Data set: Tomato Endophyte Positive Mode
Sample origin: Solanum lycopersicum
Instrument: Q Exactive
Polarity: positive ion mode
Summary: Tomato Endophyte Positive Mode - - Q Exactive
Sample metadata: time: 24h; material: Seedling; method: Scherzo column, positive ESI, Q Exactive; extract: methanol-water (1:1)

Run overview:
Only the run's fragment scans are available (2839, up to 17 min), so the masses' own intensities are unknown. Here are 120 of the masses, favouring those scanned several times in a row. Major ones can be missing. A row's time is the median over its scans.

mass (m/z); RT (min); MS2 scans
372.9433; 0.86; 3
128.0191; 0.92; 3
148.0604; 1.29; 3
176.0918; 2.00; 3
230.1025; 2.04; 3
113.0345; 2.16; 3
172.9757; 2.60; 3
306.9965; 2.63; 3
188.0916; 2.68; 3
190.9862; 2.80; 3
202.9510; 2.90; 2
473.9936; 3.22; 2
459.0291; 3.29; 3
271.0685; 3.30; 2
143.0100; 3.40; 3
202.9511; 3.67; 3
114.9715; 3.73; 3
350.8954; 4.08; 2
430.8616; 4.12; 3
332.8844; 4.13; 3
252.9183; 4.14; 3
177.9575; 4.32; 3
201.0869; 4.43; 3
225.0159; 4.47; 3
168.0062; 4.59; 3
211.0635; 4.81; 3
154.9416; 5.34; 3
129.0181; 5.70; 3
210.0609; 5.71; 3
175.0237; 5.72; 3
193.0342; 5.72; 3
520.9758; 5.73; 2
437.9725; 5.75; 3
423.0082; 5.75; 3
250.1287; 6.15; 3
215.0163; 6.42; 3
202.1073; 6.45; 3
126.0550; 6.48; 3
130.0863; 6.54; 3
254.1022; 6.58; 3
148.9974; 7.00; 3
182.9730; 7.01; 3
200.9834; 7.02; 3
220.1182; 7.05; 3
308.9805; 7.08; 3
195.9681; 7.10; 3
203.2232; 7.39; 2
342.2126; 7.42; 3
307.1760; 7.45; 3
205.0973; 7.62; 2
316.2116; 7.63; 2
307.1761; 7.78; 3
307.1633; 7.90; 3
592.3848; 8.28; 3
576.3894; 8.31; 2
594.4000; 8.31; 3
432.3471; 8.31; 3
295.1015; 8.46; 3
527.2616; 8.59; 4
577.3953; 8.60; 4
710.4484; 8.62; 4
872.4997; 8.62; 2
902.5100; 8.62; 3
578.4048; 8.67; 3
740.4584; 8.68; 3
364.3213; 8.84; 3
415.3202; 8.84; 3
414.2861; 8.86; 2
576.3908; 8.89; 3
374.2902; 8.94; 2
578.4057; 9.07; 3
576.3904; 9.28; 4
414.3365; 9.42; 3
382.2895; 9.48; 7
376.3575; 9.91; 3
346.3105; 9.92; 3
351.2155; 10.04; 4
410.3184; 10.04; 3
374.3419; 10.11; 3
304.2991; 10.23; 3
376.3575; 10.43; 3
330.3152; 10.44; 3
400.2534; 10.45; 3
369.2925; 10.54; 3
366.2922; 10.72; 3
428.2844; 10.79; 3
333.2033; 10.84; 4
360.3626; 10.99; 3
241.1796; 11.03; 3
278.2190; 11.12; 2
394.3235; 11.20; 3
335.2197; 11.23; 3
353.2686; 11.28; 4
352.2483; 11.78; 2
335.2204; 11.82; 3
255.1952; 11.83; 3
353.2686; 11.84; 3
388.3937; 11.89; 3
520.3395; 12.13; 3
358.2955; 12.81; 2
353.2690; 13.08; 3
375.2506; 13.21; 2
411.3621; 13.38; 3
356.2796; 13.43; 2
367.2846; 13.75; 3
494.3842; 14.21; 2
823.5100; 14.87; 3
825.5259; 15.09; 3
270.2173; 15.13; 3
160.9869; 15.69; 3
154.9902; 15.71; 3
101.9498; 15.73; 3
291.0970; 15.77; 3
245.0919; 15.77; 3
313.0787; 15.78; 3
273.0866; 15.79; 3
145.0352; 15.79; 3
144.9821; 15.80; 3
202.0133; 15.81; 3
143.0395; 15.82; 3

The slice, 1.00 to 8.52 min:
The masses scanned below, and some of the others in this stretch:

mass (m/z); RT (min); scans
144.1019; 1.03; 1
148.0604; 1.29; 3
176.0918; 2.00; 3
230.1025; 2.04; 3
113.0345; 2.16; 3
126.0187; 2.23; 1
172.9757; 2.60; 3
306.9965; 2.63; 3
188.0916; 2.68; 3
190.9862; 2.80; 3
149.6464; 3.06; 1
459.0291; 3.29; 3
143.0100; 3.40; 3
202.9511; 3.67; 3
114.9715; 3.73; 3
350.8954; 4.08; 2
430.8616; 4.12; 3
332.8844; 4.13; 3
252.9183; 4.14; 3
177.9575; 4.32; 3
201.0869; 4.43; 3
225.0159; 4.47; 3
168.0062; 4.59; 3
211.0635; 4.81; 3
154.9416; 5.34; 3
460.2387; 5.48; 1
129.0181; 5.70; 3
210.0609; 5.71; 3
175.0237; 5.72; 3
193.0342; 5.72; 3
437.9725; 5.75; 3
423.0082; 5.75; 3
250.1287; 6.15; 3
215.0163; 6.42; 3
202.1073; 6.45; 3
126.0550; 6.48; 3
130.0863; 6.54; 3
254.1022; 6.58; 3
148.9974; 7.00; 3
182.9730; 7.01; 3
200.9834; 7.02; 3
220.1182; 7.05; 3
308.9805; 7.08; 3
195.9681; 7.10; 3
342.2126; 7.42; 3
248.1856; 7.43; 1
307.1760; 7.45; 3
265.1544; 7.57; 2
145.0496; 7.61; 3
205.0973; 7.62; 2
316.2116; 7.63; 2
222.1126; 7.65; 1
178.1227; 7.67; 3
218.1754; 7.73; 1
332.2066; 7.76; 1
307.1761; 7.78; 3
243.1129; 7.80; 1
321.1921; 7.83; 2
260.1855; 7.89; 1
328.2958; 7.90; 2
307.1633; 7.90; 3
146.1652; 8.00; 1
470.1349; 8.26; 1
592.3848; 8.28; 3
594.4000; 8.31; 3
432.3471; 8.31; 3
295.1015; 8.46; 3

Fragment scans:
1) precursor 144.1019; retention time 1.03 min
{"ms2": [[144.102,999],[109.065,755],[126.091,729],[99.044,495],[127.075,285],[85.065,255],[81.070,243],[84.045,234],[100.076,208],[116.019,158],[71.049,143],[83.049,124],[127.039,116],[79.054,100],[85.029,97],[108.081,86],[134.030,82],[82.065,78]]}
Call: Composition C7H14NO2+; not identified further. A better scan would help confirm this. Confidence 0.95.
Annotated peaks: 71.049 C4H7O+; 79.054 C6H7+; 81.070 C6H9+; 82.065 C5H8N+; 83.049 C5H7O+; 84.045 C4H6NO+; 85.029 C4H5O2+; 85.065 C5H9O+; 99.044 C5H7O2+; 100.076 C5H10NO+; 108.081 C7H10N+; 109.065 C7H9O+; 126.091 C7H12NO+; 127.075 C7H11O2+; 144.102 C7H14NO2+ (precursor)

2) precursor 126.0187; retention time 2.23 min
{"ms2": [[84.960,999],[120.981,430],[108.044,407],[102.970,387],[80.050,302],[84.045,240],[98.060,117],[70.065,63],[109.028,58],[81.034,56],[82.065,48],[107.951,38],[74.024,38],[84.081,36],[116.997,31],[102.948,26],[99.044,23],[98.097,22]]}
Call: No confident match or formula.

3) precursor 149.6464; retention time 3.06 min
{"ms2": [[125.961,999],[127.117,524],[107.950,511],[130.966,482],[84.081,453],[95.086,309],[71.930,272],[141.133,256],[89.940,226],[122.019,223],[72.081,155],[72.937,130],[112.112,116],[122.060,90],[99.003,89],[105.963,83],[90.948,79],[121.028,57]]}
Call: No confident match or formula.

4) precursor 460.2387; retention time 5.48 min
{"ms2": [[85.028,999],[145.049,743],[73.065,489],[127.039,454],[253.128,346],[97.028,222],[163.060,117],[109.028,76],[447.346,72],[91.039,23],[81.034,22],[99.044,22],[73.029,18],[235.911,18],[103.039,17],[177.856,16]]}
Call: Ion C18H38NO12+, likely [M+NH4]+ of C18H34O12; structure open. Confidence 0.98.
Annotated peaks: 73.065 C4H9O+; 85.028 C4H5O2+; 97.028 C5H5O2+; 109.028 C6H5O2+; 127.039 C6H7O3+; 145.049 C6H9O4+; 163.060 C6H11O5+; 253.128 C10H21O7+

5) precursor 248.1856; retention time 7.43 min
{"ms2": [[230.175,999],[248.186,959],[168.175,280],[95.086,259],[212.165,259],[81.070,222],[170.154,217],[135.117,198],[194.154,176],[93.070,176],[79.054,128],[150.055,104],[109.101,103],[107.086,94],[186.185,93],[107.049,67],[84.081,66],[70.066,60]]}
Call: Ion C12H26NO4+, likely [M+H]+ of C12H25NO4; structure open. Confidence 0.99.
Annotated peaks: 70.066 C4H8N+; 79.054 C6H7+; 81.070 C6H9+; 84.081 C5H10N+; 93.070 C7H9+; 95.086 C7H11+; 107.049 C7H7O+; 107.086 C8H11+; 109.101 C8H13+; 135.117 C10H15+; 168.175 C11H22N+; 170.154 C10H20NO+; 186.185 C11H24NO+; 194.154 C12H20NO+; 212.165 C12H22NO2+; 230.175 C12H24NO3+; 248.186 C12H26NO4+ (precursor)

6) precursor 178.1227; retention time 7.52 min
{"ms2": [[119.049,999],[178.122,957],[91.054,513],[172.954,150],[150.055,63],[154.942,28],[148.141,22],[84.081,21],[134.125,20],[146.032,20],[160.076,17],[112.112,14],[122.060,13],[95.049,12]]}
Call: Composition C11H16NO+; not identified further. Confidence 1.00.
Candidates for C11H16NO [M]+, with the chance of each: [(E)-2-(4-hydroxyphenyl)ethenyl]-trimethylazanium, C[N+](C)(C)C=Cc1ccc(O)cc1 12%; trimethyl(phenacyl)azanium, C[N+](C)(C)CC(=O)c1ccccc1 10%; trimethyl-(4-methylbenzoyl)azanium, Cc1ccc(C(=O)[N+](C)(C)C)cc1 6%; (2-formylphenyl)methyl-trimethylazanium, C[N+](C)(C)Cc1ccccc1C=O 5%; something else 67%
Annotated peaks: 91.054 C7H7+; 119.049 C8H7O+; 178.122 C11H16NO+ (precursor)

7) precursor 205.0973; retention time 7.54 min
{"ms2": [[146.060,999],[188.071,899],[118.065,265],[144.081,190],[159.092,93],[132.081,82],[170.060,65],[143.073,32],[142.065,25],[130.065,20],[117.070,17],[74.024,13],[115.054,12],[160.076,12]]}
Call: Putatively Tryptophan (C11H12N2O2, [M+H]+): NC(Cc1c[nH]c2ccccc12)C(=O)O Could also be O=C(O)CNCc1c[nH]c2ccccc12. Belongs to Indoles and derivatives.
Annotated peaks: 74.024 C2H4NO2+; 115.054 C9H7+; 117.070 C9H9+; 118.065 C8H8N+; 130.065 C9H8N+; 132.081 C9H10N+; 142.065 C10H8N+; 144.081 C10H10N+; 146.060 C9H8NO+; 159.092 C10H11N2+; 160.076 C10H10NO+; 170.060 C11H8NO+; 188.071 C11H10NO2+

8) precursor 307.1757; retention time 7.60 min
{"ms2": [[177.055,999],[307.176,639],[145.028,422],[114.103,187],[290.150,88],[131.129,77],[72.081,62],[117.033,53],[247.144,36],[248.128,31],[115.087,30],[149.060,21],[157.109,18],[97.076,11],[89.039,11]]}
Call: [M+H]+ of Feruloyl agmatine (C15H22N4O3); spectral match. COc1cc(C=CC(=O)NCCCCN=C(N)N)ccc1O. (Cinnamic acids and derivatives).
Annotated peaks: 72.081 C4H10N+; 114.103 C5H12N3+ (*CCCCN=C(N)N); 131.129 C5H15N4+ (*NCCCCN=C(N)N); 145.028 C9H5O2+; 177.055 C10H9O3+ feruloyl acylium; 307.176 C15H23N4O3+ (precursor)

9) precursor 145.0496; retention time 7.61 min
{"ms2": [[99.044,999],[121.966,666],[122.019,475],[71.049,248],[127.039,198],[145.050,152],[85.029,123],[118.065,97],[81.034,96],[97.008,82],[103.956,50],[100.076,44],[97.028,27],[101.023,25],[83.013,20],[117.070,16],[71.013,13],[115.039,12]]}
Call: Composition C6H9O4+; not identified further. Confidence 1.00.
Annotated peaks: 71.049 C4H7O+; 81.034 C5H5O+; 85.029 C4H5O2+; 99.044 C5H7O2+; 127.039 C6H7O3+; 145.050 C6H9O4+ (precursor)

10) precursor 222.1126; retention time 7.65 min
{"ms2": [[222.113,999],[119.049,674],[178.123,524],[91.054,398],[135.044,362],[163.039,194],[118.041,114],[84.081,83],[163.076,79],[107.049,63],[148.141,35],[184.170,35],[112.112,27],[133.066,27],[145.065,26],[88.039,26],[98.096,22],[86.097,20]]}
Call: Composition C12H16NO3+; not identified further. Confidence 1.00.
Annotated peaks: 84.081 C5H10N+; 91.054 C7H7+; 107.049 C7H7O+; 118.041 C8H6O+•; 119.049 C8H7O+; 135.044 C8H7O2+; 163.039 C9H7O3+; 163.076 C10H11O2+; 178.123 C11H16NO+; 222.113 C12H16NO3+ (precursor)

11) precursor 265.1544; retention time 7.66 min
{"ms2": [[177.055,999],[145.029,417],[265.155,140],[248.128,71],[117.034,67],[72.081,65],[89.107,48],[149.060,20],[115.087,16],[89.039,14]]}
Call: [M+H]+, C14H20N2O3, COc1cc(C=CC(=O)NCCCCN)ccc1O, Feruloylputrescine [level 2]. Class: Phenylpropanoids and polyketides / Cinnamic acids and derivatives.
Annotated peaks: 72.081 C4H10N+ (*CCCCN); 89.107 C4H13N2+ (*NCCCCN); 115.087 C5H11N2O+ (*C(=O)NCCCCN); 117.034 C8H5O+; 145.029 C9H5O2+; 177.055 C10H9O3+ feruloyl acylium; 248.128 C14H18NO3+; 265.155 C14H21N2O3+ (precursor)

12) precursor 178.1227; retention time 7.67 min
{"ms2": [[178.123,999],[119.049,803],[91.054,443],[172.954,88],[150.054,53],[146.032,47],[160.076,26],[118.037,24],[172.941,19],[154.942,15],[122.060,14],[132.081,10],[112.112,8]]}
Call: Composition C11H16NO+; not identified further. Confidence 1.00.
Annotated peaks: 91.054 C7H7+; 119.049 C8H7O+; 178.123 C11H16NO+ (precursor)

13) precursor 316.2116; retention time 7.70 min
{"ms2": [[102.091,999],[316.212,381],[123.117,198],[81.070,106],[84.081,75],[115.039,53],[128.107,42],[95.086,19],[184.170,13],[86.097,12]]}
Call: Ion C16H30NO5+, likely [M+H]+ of C16H29NO5; structure open. Confidence 0.91. Class: Fatty Acyls.
Candidates for C16H29NO5 [M+H]+, with the chance of each: COC(=O)CCC(=O)OCCN1C(C)(C)CC(O)CC1(C)C 11%; CC1(C)CC(OC(=O)CCCC(=O)O)CC(C)(C)N1CCO (in silico) 3%; COC(=O)CCC(=O)OC1CC(C)(C)N(CCO)C(C)(C)C1 (in silico) 3%; something else 83%
Annotated peaks: 81.070 C6H9+; 84.081 C5H10N+; 102.091 C5H12NO+; 115.039 C5H7O3+; 123.117 C9H15+; 128.107 C7H14NO+; 316.212 C16H30NO5+ (precursor)

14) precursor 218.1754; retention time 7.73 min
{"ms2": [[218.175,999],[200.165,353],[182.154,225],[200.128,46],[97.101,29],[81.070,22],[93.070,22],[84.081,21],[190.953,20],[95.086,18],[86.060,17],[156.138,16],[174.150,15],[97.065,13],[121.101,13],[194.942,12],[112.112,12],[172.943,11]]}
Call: Ion C11H24NO3+, likely [M+H]+ of C11H23NO3; structure open. Confidence 0.99.
Candidates for C11H23NO3 [M+H]+, with the chance of each: 9-(2-hydroxyethylamino)nonanoic acid, O=C(O)CCCCCCCCNCCO 35%; 8-(3-hydroxypropylamino)octanoic acid, O=C(O)CCCCCCCNCCCO 3%; something else 62%
Annotated peaks: 81.070 C6H9+; 84.081 C5H10N+; 86.060 C4H8NO+; 93.070 C7H9+; 95.086 C7H11+; 97.101 C7H13+; 156.138 C9H18NO+; 174.150 C9H20NO2+; 182.154 C11H20NO+; 200.165 C11H22NO2+; 218.175 C11H24NO3+ (precursor)

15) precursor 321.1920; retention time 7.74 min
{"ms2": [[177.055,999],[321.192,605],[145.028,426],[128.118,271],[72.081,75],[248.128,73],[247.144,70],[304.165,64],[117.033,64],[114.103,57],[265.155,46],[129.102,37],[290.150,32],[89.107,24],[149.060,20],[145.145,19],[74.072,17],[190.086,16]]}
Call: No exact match. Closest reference: Feruloyl agmatine, COc1cc(C=CC(=O)NCCCCN=C(N)N)ccc1O ([M+H]+ 307.1765), shifted by +14.0157 (+CH2). 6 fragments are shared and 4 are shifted. Ion C16H25N4O3+, neutral C16H24N4O3. The formula is firmer than the structure.
Annotated peaks: 114.103 C5H12N3+; 117.033 C8H5O+; 128.118 C6H14N3+; 129.102 C6H13N2O+; 145.028 C9H5O2+; 145.145 C6H17N4+; 149.060 C9H9O2+; 177.055 C10H9O3+; 247.144 C14H19N2O2+; 248.128 C14H18NO3+; 290.150 C15H20N3O3+; 304.165 C16H22N3O3+; 321.192 C16H25N4O3+ (precursor)

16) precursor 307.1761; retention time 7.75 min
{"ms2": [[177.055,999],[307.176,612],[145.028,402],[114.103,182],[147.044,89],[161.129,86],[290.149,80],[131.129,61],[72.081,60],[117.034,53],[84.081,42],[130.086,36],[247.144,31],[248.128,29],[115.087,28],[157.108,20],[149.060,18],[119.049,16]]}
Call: [M+H]+ of Feruloyl agmatine (C15H22N4O3); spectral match. COc1cc(C=CC(=O)NCCCCN=C(N)N)ccc1O. Class: Phenylpropanoids and polyketides > Cinnamic acids and derivatives.
Annotated peaks: 72.081 C4H10N+; 114.103 C5H12N3+ (*CCCCN=C(N)N); 131.129 C5H15N4+ (*NCCCCN=C(N)N); 145.028 C9H5O2+; 177.055 C10H9O3+ feruloyl acylium; 307.176 C15H23N4O3+ (precursor)

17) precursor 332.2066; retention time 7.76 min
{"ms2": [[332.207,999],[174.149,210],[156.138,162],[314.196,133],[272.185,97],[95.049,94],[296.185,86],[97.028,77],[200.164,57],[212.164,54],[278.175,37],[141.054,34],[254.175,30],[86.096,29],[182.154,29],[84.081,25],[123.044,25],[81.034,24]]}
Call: Composition C16H30NO6+; not identified further. Confidence 0.99.
Annotated peaks: 81.034 C5H5O+; 84.081 C5H10N+; 86.096 C5H12N+; 95.049 C6H7O+; 97.028 C5H5O2+; 123.044 C7H7O2+; 141.054 C7H9O3+; 156.138 C9H18NO+; 174.149 C9H20NO2+; 182.154 C11H20NO+; 200.164 C11H22NO2+; 212.164 C12H22NO2+; 254.175 C14H24NO3+; 272.185 C14H26NO4+; 278.175 C16H24NO3+; 296.185 C16H26NO4+; 314.196 C16H28NO5+; 332.207 C16H30NO6+ (precursor)

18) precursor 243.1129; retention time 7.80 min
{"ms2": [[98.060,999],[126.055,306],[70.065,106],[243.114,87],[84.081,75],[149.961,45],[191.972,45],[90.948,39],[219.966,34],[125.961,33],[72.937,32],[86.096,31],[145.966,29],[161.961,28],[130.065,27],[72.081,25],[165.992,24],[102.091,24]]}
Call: Ion C14H15N2O2+, likely [M+H]+ of C14H14N2O2; structure open. Confidence 0.90.
Candidates for C14H14N2O2 [M+H]+, with the chance of each: N-(3-ethynylphenyl)-2-(2-oxopyrrolidin-1-yl)acetamide, C#Cc1cccc(NC(=O)CN2CCCC2=O)c1 12%; N-(2-ethynylphenyl)-2-(2-oxopyrrolidin-1-yl)acetamide, C#Cc1ccccc1NC(=O)CN1CCCC1=O 6%; something else 82%
Annotated peaks: 70.065 C4H8N+; 84.081 C5H10N+; 98.060 C5H8NO+; 126.055 C6H8NO2+; 243.114 C14H15N2O2+ (precursor)

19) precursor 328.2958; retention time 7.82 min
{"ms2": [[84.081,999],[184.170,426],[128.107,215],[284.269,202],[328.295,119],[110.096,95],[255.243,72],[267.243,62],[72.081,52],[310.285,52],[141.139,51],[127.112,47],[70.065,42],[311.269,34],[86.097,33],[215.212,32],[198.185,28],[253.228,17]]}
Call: Composition C18H38N3O2+; not identified further. Confidence 0.97.
Annotated peaks: 70.065 C4H8N+; 72.081 C4H10N+; 84.081 C5H10N+; 110.096 C7H12N+; 127.112 C8H15O+; 128.107 C7H14NO+; 141.139 C8H17N2+; 184.170 C11H22NO+; 255.243 C15H31N2O+; 267.243 C16H31N2O+; 284.269 C16H34N3O+; 310.285 C18H36N3O+; 328.295 C18H38N3O2+ (precursor)

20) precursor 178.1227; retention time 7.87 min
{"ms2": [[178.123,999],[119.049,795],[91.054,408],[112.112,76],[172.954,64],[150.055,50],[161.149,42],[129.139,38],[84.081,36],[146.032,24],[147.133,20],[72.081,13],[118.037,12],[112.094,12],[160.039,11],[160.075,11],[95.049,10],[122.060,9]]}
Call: Composition C11H16NO+; not identified further. Confidence 1.00.
Candidates for C11H16NO [M]+, with the chance of each: [(E)-2-(4-hydroxyphenyl)ethenyl]-trimethylazanium, C[N+](C)(C)C=Cc1ccc(O)cc1 12%; trimethyl(phenacyl)azanium, C[N+](C)(C)CC(=O)c1ccccc1 10%; trimethyl-(4-methylbenzoyl)azanium, Cc1ccc(C(=O)[N+](C)(C)C)cc1 6%; (2-formylphenyl)methyl-trimethylazanium, C[N+](C)(C)Cc1ccccc1C=O 5%; something else 67%
Annotated peaks: 84.081 C5H10N+; 91.054 C7H7+; 112.112 C7H14N+; 119.049 C8H7O+; 178.123 C11H16NO+ (precursor)

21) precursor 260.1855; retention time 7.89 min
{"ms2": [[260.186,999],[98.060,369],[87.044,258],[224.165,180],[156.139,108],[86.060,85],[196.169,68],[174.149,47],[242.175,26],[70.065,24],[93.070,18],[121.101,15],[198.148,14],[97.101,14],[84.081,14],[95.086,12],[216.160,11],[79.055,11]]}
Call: Composition C13H26NO4+; not identified further. Confidence 0.99. Class: Carboxylic acids and derivatives.
Annotated peaks: 70.065 C4H8N+; 86.060 C4H8NO+; 87.044 C4H7O2+; 93.070 C7H9+; 98.060 C5H8NO+; 121.101 C9H13+; 156.139 C9H18NO+; 174.149 C9H20NO2+; 196.169 C12H22NO+; 224.165 C13H22NO2+; 242.175 C13H24NO3+; 260.186 C13H26NO4+ (precursor)

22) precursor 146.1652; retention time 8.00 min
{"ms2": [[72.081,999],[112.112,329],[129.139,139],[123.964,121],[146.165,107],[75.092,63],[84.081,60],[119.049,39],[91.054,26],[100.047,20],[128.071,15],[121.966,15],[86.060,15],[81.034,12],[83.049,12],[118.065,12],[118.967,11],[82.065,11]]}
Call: Neutral formula C7H19N3 ([M+H]+); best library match spermidine, SMILES NCCCCNCCCN. Compound class: Organic nitrogen compounds / Organonitrogen compounds.
Annotated peaks: 72.081 C4H10N+ (*CCCCN); 75.092 C3H11N2+; 129.139 C7H17N2+; 146.165 C7H20N3+ (precursor)

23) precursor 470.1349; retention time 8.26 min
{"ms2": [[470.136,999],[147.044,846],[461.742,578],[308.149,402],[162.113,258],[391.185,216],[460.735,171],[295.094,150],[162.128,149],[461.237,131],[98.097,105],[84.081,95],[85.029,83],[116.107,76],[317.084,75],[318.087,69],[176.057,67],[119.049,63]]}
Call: Small ions: 162.128 C11H16N+, 162.113 C7H16NO3+, 116.107 C6H14NO+, 98.097 C6H12N+, 85.029 C4H5O2+, 84.081 C5H10N+.

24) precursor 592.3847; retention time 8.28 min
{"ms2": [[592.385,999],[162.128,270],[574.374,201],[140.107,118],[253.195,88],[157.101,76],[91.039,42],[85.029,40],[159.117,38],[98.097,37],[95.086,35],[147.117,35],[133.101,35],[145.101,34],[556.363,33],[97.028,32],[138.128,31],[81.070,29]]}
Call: Composition C33H54NO8+; not identified further. Confidence 1.00. Class: Steroids and steroid derivatives.
Annotated peaks: 81.070 C6H9+; 85.029 C4H5O2+; 91.039 C3H7O3+; 95.086 C7H11+; 97.028 C5H5O2+; 98.097 C6H12N+; 133.101 C10H13+; 138.128 C9H16N+; 140.107 C8H14NO+; 145.101 C11H13+; 147.117 C11H15+; 157.101 C12H13+; 159.117 C12H15+; 162.128 C11H16N+; 253.195 C19H25+; 556.363 C33H50NO6+; 574.374 C33H52NO7+; 592.385 C33H54NO8+ (precursor)

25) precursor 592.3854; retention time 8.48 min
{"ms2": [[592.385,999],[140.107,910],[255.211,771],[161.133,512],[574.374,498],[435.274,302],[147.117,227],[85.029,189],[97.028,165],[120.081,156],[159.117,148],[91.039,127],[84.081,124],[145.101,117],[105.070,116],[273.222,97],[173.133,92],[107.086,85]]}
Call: Ion C33H54NO8+, likely [M+H]+ of C33H53NO8; structure open. Confidence 0.95. Class: Steroids and steroid derivatives.
Candidates for C33H53NO8 [M+H]+, with the chance of each: CC1CNC2(OC3CC4C5CCC6CC(OC7OC(CO)C(O)C(O)C7O)CCC6(C)C5CCC4(C)C3C2C)C(=O)C1 (in silico) 15%; something else 85%
Annotated peaks: 84.081 C5H10N+; 85.029 C4H5O2+; 91.039 C3H7O3+; 97.028 C5H5O2+; 105.070 C8H9+; 107.086 C8H11+; 120.081 C8H10N+; 140.107 C8H14NO+; 145.101 C11H13+; 147.117 C11H15+; 159.117 C12H15+; 161.133 C12H17+; 173.133 C13H17+; 255.211 C19H27+; 273.222 C19H29O+; 435.274 C25H39O6+; 574.374 C33H52NO7+; 592.385 C33H54NO8+ (precursor)

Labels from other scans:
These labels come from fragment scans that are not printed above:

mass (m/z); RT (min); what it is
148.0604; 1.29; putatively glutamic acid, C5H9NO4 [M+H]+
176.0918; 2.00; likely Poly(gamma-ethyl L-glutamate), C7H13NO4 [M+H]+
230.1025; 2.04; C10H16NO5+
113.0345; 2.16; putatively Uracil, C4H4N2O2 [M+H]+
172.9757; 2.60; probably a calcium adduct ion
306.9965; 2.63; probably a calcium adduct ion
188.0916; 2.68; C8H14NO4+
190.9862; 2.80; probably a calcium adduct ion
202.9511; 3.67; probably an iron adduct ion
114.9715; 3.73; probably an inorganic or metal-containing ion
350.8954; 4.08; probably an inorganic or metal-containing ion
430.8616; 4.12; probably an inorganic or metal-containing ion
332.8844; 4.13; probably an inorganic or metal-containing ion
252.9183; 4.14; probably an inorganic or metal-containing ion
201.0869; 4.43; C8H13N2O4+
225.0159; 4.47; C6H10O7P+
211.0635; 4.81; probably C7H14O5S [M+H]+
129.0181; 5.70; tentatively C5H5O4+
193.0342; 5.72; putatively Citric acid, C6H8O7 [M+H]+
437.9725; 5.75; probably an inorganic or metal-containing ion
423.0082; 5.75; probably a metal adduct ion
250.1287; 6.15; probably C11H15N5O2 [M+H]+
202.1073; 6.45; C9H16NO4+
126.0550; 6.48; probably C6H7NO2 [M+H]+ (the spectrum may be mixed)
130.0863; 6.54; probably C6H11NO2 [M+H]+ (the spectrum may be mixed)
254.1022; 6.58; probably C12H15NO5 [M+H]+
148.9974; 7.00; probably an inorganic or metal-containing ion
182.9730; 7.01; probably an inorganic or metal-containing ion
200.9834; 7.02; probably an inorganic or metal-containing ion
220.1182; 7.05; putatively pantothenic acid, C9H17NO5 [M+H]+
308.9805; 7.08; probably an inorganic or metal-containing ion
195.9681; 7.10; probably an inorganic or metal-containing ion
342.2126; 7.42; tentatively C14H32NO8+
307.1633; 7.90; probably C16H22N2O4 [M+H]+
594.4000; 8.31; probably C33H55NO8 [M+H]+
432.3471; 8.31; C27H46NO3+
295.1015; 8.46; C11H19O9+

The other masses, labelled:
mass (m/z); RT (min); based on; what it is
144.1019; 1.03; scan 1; probably C7H14NO2+
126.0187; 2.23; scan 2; unknown
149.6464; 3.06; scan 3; unknown
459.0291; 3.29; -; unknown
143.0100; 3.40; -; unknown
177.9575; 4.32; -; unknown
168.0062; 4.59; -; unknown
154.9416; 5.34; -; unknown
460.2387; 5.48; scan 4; probably C18H34O12 [M+NH4]+
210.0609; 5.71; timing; probably [M+NH4]+ of the molecule that gives 193.0342 (putatively Citric acid)
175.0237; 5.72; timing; probably [M+H-H2O]+ of the molecule that gives 193.0342 (putatively Citric acid)
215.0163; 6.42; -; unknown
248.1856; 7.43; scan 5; probably C12H25NO4 [M+H]+
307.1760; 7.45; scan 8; putatively Feruloyl agmatine, C15H22N4O3 [M+H]+
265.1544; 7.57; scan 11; putatively Feruloylputrescine, C14H20N2O3 [M+H]+
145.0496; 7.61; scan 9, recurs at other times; C6H9O4+ (perhaps background, or a peak's tail)
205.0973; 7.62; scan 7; putatively Tryptophan or an isomer, C11H12N2O2 [M+H]+
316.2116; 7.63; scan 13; probably C16H29NO5 [M+H]+
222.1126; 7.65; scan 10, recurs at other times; C12H16NO3+ (perhaps background, or a peak's tail)
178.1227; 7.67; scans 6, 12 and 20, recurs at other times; C11H16NO+ (perhaps background, or a peak's tail)
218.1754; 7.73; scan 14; probably C11H23NO3 [M+H]+
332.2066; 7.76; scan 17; C16H30NO6+
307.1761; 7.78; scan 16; putatively Feruloyl agmatine, C15H22N4O3 [M+H]+
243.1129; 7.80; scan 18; probably C14H14N2O2 [M+H]+
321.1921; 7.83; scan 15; probably C16H24N4O3 [M+H]+
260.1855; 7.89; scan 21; C13H26NO4+
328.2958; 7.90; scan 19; C18H38N3O2+
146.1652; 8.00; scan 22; putatively spermidine, C7H19N3 [M+H]+
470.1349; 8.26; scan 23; unknown
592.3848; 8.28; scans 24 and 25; probably C33H53NO8 [M+H]+

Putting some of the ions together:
- At 5.72 min, 3 masses probably come from one molecule, putatively Citric acid (C6H8O7): 193.0342 [M+H]+, 210.0609 [M+NH4]+ and 175.0237 [M+H-H2O]+.